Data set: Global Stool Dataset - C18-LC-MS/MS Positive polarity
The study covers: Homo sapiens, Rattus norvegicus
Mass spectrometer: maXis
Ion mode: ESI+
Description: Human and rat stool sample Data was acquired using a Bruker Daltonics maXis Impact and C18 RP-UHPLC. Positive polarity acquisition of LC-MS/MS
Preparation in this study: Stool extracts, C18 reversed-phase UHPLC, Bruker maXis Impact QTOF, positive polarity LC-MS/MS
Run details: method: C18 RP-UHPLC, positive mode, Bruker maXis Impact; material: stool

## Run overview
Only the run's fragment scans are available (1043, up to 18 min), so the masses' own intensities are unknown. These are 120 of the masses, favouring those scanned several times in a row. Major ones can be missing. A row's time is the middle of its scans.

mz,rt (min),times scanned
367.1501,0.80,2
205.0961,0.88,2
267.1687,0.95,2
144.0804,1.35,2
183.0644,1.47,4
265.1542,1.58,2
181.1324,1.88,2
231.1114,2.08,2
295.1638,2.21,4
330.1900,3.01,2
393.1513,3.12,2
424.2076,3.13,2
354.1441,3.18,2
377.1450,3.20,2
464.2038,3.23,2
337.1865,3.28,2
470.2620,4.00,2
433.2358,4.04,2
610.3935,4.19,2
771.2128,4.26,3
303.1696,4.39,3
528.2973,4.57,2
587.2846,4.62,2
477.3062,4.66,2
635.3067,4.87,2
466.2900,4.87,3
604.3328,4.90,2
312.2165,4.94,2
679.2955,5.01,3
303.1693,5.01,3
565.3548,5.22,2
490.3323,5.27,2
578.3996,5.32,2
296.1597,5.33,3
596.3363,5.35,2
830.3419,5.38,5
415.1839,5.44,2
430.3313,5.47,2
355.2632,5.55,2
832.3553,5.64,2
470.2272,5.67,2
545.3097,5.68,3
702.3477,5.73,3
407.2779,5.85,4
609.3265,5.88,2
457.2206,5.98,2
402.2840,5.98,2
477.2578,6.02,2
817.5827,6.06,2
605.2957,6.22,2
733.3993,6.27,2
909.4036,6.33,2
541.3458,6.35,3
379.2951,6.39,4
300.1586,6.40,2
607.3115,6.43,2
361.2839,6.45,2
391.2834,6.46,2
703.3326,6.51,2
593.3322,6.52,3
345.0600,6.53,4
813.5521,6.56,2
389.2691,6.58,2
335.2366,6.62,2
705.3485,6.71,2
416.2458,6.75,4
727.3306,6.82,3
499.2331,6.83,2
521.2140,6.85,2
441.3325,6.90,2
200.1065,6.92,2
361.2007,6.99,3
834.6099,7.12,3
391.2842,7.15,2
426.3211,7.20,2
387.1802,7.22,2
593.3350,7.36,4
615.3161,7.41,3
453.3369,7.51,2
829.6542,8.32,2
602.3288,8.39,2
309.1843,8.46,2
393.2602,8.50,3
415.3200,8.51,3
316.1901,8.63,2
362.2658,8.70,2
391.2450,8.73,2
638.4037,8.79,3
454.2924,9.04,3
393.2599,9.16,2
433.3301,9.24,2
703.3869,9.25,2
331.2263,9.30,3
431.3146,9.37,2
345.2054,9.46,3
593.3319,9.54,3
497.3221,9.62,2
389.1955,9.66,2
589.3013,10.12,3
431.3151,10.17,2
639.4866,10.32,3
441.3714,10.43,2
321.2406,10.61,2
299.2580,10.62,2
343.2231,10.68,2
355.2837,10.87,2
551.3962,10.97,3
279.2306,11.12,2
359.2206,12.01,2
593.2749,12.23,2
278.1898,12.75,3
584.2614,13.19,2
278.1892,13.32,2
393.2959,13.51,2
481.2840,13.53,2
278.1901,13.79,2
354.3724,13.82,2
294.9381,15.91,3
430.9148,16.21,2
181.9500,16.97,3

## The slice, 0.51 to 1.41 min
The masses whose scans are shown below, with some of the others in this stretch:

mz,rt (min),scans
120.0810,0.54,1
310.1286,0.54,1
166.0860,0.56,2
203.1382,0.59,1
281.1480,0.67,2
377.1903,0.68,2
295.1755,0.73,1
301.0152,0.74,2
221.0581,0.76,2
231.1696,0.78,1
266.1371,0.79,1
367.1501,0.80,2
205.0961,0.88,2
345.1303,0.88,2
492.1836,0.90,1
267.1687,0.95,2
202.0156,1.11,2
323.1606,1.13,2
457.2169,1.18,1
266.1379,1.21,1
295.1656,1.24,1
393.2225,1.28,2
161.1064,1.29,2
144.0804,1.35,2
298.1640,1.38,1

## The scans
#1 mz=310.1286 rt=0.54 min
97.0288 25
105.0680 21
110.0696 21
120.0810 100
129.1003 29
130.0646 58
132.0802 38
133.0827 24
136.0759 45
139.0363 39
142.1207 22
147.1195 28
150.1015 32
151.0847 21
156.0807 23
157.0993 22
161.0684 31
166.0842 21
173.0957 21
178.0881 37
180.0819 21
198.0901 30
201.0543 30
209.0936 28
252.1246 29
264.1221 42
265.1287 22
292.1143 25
Composition C15H20NO6+; not identified further. A better scan would help confirm this.

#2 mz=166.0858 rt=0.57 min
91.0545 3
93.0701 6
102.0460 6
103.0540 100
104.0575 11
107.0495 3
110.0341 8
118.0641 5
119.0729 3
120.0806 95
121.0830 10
Composition C9H12NO2+; not identified further. Class: Carboxylic acids and derivatives.
Peak assignments: 93.0701 C7H9+ loss of C2H3NO2 | 103.0540 C8H7+ loss of CH5NO2 | 118.0641 C8H8N+ loss of CH4O2 | 120.0806 C8H10N+ loss of CH2O2

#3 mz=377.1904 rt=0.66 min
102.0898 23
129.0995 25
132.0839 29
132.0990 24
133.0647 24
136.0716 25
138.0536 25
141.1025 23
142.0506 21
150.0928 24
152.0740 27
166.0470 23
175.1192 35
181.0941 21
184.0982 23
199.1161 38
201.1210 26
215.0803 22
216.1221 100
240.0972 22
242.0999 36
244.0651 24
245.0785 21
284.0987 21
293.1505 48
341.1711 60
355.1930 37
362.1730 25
Composition C16H29N2O8+; not identified further. A better scan would help confirm this.

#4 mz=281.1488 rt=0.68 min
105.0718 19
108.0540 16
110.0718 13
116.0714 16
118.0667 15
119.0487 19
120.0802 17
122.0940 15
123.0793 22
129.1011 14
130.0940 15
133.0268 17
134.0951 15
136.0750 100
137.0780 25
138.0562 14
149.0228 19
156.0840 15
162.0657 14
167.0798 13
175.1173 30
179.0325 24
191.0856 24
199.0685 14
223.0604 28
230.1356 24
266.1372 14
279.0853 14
Composition C14H21N2O4+; not identified further. A better scan would help confirm this.

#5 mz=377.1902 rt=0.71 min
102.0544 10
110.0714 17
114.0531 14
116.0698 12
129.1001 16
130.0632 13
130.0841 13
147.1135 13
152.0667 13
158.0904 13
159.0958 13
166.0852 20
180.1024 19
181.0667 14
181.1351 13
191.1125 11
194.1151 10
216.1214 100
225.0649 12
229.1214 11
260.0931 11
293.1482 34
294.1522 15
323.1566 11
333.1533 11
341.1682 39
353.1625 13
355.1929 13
C16H29N2O8+; most likely C16H28N2O8 as [M+H]+. No structure assigned. Class: Carboxylic acids and derivatives. A better scan would help confirm this.
Ranked candidates for C16H28N2O8 [M+H]+: CC(C)C(NCC(=O)C(O)C(O)C(O)CO)C(=O)N1CCCC1C(=O)O (in silico): 0.12 | not listed: 0.88
Peak assignments: 102.0544 C4H8NO2+ | 116.0698 C5H10NO2+ | 166.0852 C9H12NO2+ | 180.1024 C10H14NO2+ loss of C6H15NO6 | 216.1214 C10H18NO4+ loss of C6H11NO4 | 229.1214 C15H17O2+ | 293.1482 C15H21N2O4+ | 333.1533 C15H25O8+ loss of CH4N2 | 341.1682 C16H25N2O6+ loss of 2 H2O

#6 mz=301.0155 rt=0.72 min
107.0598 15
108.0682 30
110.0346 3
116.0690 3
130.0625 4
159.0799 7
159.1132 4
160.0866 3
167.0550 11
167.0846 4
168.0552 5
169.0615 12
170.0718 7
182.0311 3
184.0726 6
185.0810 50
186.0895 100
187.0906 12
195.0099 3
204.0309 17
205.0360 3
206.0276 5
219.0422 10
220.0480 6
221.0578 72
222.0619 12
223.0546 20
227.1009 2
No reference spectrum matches. Ranked ion formulas (unconfirmed): C10H10ClN4O3S+, score 0.14. Mass differences fit SO3 to 221.0578.

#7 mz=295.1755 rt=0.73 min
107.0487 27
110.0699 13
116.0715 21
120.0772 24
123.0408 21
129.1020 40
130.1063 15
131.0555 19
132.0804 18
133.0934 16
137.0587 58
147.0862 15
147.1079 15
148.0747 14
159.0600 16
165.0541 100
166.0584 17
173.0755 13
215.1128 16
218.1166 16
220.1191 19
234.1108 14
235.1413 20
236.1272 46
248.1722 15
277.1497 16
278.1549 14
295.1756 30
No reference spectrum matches. Ranked ion formulas (unconfirmed): C14H23N4O3+, score 0.10. By mass alone: 132.0804 C9H10N+.

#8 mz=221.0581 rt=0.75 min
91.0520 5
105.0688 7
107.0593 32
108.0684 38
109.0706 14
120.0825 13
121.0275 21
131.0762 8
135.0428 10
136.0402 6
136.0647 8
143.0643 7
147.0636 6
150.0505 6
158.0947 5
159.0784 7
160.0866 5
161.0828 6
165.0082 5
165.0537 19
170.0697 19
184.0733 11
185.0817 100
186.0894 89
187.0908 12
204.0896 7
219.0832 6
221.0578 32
C10H10ClN4+; most likely C10H9ClN4 as [M+H]+. No structure assigned.
Ranked candidates for C10H9ClN4 [M+H]+: 4-N-(6-chloropyridazin-3-yl)benzene-1,4-diamine, Nc1ccc(Nc2ccc(Cl)nn2)cc1: 0.22 | not listed: 0.78
Peak assignments: 105.0688 C8H9+ loss of C2HClN4 | 107.0593 C6H7N2+ loss of C4H3ClN2 | 108.0684 C6H8N2+• | 160.0866 C9H10N3+ loss of CClN | 170.0697 C10H8N3+ loss of H2ClN | 185.0817 C10H9N4+ loss of HCl | 186.0894 C10H10N4+• | 221.0578 C10H10ClN4+ precursor

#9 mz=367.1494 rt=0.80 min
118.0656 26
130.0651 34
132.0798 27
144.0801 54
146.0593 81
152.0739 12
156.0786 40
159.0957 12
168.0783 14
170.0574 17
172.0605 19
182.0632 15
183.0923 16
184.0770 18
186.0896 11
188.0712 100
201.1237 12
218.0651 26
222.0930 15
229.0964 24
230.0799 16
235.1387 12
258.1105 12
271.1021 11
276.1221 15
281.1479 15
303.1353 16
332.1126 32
Formula C17H22N2O7, ion [M+H]+. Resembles 1-beta-D-Glucopyranosyl-L-tryptophan (O1C(CO)C(O)C(O)C(O)C1n1cc(CC(N)C(=O)O)c2ccccc21) but not peak for peak; possibly an isomer.
Peak assignments: 118.0656 C8H8N+ | 130.0651 C9H8N+ | 132.0798 C9H10N+ | 144.0801 C10H10N+ | 146.0593 C9H8NO+ | 168.0783 C9H12O3+• | 170.0574 C8H10O4+• | 172.0605 C7H10NO4+ loss of C10H13NO3 | 186.0896 C12H12NO+ loss of C5H11NO6 | 188.0712 C11H10NO2+ loss of C6H13NO5 | 218.0651 C8H12NO6+ loss of C9H11NO | 229.0964 C13H13N2O2+ loss of C4H10O5 | 230.0799 C13H12NO3+ loss of C4H11NO4 | 258.1105 C15H16NO3+ loss of C2H7NO4 | 276.1221 C15H18NO4+ loss of C2H5NO3 | 332.1126 C17H18NO6+ loss of H2O + NH3

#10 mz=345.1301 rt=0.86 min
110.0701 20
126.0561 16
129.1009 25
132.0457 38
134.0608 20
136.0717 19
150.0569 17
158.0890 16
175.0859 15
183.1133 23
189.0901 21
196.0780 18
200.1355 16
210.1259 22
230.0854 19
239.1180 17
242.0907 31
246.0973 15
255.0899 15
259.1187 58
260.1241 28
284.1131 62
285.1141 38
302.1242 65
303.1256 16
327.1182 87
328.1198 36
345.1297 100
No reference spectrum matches. No formula scored well. Mass differences fit H2O to 327.1182, HNCO to 302.1242.

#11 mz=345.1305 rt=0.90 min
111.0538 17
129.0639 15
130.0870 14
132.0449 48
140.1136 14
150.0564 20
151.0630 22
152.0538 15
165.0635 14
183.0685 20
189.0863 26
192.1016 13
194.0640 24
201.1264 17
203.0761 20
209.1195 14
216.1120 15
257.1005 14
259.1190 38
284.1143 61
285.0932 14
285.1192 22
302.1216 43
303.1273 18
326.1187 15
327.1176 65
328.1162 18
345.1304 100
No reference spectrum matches. No formula scored well. Mass differences fit H2O to 327.1176.

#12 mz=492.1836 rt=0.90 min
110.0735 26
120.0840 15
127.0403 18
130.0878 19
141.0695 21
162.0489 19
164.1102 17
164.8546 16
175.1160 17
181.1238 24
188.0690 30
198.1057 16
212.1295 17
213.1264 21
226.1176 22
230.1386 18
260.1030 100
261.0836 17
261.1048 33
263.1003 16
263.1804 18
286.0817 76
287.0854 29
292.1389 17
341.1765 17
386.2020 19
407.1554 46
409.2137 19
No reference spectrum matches. No formula scored well. By mass alone: 141.0695 C11H9+.

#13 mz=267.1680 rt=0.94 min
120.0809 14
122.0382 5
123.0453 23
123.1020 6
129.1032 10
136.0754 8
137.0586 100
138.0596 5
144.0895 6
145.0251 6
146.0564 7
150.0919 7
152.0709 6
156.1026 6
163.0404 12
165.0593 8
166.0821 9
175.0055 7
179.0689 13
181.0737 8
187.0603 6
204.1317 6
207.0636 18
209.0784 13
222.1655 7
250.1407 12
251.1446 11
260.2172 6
Best ion formula, uncertain: C14H23N2O3+. A better scan would help confirm this.
Ranked candidates for C14H22N2O3 [M+H]+: COc1cc(CCC(=O)NCCCCN)ccc1O: 0.12 | not listed: 0.88
Peak assignments: 120.0809 C8H10N+ loss of C6H13NO3 | 136.0754 C8H10NO+ loss of C6H13NO2 | 137.0586 C8H9O2+ loss of C6H14N2O | 152.0709 C8H10NO2+ loss of C6H13NO | 179.0689 C10H11O3+ loss of C4H12N2

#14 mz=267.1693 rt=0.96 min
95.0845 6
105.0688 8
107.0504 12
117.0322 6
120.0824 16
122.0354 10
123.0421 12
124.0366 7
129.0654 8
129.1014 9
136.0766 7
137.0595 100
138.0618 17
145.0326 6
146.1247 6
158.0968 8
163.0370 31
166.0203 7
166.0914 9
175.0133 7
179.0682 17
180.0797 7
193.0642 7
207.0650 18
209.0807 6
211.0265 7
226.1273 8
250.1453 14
C14H23N2O3+; most likely C14H22N2O3 as [M+H]+. No structure assigned. A better scan would help confirm this.
Peak assignments: 95.0845 C7H11+ loss of C7H12N2O3 | 105.0688 C8H9+ loss of C6H14N2O3 | 117.0322 C8H5O+ | 122.0354 C7H6O2+• | 129.0654 C5H9N2O2+ loss of C9H14O | 129.1014 C6H13N2O+ loss of C8H10O2 | 137.0595 C8H9O2+ loss of C6H14N2O | 158.0968 C11H12N+ | 179.0682 C10H11O3+ loss of C4H12N2

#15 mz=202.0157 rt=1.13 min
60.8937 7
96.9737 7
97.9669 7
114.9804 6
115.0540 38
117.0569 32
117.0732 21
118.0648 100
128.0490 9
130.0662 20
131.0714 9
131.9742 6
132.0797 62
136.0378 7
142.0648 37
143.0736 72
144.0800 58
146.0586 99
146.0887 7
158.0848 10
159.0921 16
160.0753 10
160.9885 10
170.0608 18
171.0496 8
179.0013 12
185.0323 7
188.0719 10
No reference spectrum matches. No formula scored well.

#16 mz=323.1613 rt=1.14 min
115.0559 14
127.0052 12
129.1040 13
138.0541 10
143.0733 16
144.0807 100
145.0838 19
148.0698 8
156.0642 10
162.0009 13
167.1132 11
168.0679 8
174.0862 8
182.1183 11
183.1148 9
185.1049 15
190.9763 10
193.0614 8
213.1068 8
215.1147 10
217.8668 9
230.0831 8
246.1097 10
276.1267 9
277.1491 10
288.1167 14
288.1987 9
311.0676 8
Best ion formula, uncertain: C16H23N2O5+. A better scan would help confirm this.
Peak assignments: 138.0541 C7H8NO2+ loss of C9H15NO3 | 143.0733 C10H9N+• | 144.0807 C10H10N+ loss of C6H13NO5 | 156.0642 C7H10NO3+ loss of C9H13NO2 | 183.1148 C14H15+ loss of C2H8N2O5 | 246.1097 C14H16NO3+ loss of C2H7NO2

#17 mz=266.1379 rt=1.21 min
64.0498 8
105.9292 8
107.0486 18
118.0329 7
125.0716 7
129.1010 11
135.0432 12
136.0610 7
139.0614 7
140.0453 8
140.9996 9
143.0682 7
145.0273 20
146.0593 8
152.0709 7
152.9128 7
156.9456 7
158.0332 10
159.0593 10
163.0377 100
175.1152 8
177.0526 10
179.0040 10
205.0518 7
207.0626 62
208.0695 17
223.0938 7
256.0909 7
Composition C14H20NO4+; not identified further.
Peak assignments: 107.0486 C7H7O+ loss of C7H13NO3 | 135.0432 C8H7O2+ loss of C6H13NO2 | 136.0610 C4H10NO4+ loss of C10H10 | 145.0273 C9H5O2+ | 146.0593 C9H8NO+ loss of C5H12O3 | 152.0709 C8H10NO2+ loss of C6H10O2 | 163.0377 C9H7O3+ loss of C5H13NO | 177.0526 C10H9O3+ loss of C4H11NO

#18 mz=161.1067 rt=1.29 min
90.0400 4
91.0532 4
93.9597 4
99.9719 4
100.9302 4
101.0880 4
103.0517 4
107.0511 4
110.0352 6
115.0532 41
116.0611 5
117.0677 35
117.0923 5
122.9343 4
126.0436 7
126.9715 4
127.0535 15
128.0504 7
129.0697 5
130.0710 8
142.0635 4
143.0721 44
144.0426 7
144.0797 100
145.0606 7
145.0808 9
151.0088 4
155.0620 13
[M+H]+ of C10H12N2, probably Tryptamine, NCCc1c[nH]c2ccccc12.
Ranked candidates for C10H12N2 [M+H]+: Tryptamine, NCCc1c[nH]c2ccccc12: 0.80 | not listed: 0.20
Peak assignments: 91.0532 C7H7+ loss of C3H6N2 | 115.0532 C9H7+ loss of CH6N2 | 143.0721 C10H9N+• | 144.0797 C10H10N+ loss of NH3

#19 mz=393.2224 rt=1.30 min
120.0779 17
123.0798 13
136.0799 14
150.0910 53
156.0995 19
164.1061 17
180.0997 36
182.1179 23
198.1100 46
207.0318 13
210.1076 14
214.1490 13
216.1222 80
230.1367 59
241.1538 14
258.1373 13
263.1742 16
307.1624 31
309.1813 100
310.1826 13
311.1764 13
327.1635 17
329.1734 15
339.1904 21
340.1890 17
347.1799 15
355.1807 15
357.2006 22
C17H33N2O8+; most likely C17H32N2O8 as [M+H]+. No structure assigned. A better scan would help confirm this.
Peak assignments: 123.0798 C8H11O+ | 150.0910 C9H12NO+ | 164.1061 C10H14NO+ | 182.1179 C10H16NO2+ | 216.1222 C10H18NO4+ loss of C7H15NO4 | 230.1367 C11H20NO4+ loss of C6H13NO4 | 241.1538 C12H21N2O3+ loss of C5H12O5 | 263.1742 C15H23N2O2+ | 307.1624 C16H23N2O4+ | 309.1813 C16H25N2O4+ | 339.1904 C17H27N2O5+ loss of 3 H2O | 347.1799 C15H27N2O7+ loss of C2H6O | 357.2006 C17H29N2O6+ loss of 2 H2O

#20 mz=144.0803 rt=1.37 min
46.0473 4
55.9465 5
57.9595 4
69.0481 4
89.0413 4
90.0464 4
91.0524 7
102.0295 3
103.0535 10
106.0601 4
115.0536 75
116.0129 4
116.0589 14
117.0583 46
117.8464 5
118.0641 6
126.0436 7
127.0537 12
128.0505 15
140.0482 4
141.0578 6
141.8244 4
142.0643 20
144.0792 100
Elutes with scan 18, and together they fit one molecule, C10H12N2, as [M+H]+ there and [M+H-NH3]+ here. The ion is then C10H10N+.
Peak assignments: 103.0535 C8H7+ loss of C2H3N | 115.0536 C9H7+ loss of CH3N | 127.0537 C10H7+ loss of NH3 | 144.0792 C10H10N+ precursor

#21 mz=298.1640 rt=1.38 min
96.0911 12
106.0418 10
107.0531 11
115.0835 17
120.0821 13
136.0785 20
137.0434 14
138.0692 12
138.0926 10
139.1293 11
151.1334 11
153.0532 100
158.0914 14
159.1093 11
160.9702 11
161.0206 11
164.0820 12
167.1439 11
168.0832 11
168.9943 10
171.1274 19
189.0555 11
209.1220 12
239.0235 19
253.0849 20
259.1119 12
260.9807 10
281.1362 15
Best ion formula, uncertain: C15H24NO5+. Much of the strong signal is not assigned to this ion.

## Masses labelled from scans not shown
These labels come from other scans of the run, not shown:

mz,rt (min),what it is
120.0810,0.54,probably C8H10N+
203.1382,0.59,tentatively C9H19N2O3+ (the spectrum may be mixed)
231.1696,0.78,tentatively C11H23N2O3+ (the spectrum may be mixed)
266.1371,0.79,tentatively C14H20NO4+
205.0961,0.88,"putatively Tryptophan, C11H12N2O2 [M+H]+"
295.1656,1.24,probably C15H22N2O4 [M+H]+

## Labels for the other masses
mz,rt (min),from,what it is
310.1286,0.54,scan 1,probably C15H20NO6+
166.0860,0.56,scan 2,C9H12NO2+
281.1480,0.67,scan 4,probably C14H21N2O4+
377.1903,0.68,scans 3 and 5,probably C16H28N2O8 [M+H]+
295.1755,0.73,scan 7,not assigned
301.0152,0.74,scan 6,not assigned
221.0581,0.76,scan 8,probably C10H9ClN4 [M+H]+
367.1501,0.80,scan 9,"tentatively 1-beta-D-Glucopyranosyl-L-tryptophan or an isomer, C17H22N2O7 [M+H]+"
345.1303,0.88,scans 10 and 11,not assigned
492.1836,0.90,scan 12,not assigned
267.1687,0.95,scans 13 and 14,probably C14H22N2O3 [M+H]+
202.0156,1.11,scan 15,not assigned
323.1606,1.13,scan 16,tentatively C16H23N2O5+
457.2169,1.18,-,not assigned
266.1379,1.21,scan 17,C14H20NO4+
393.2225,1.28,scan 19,probably C17H32N2O8 [M+H]+
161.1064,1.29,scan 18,"likely Tryptamine, C10H12N2 [M+H]+"
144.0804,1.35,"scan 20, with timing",probably [M+H-NH3]+ of the molecule that gives 161.1064 (likely Tryptamine)
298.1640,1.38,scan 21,tentatively C15H24NO5+ (the spectrum may be mixed)

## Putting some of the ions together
- At 1.29 min, 2 masses probably come from one molecule, likely Tryptamine (C10H12N2): 161.1064 [M+H]+ and 144.0804 [M+H-NH3]+.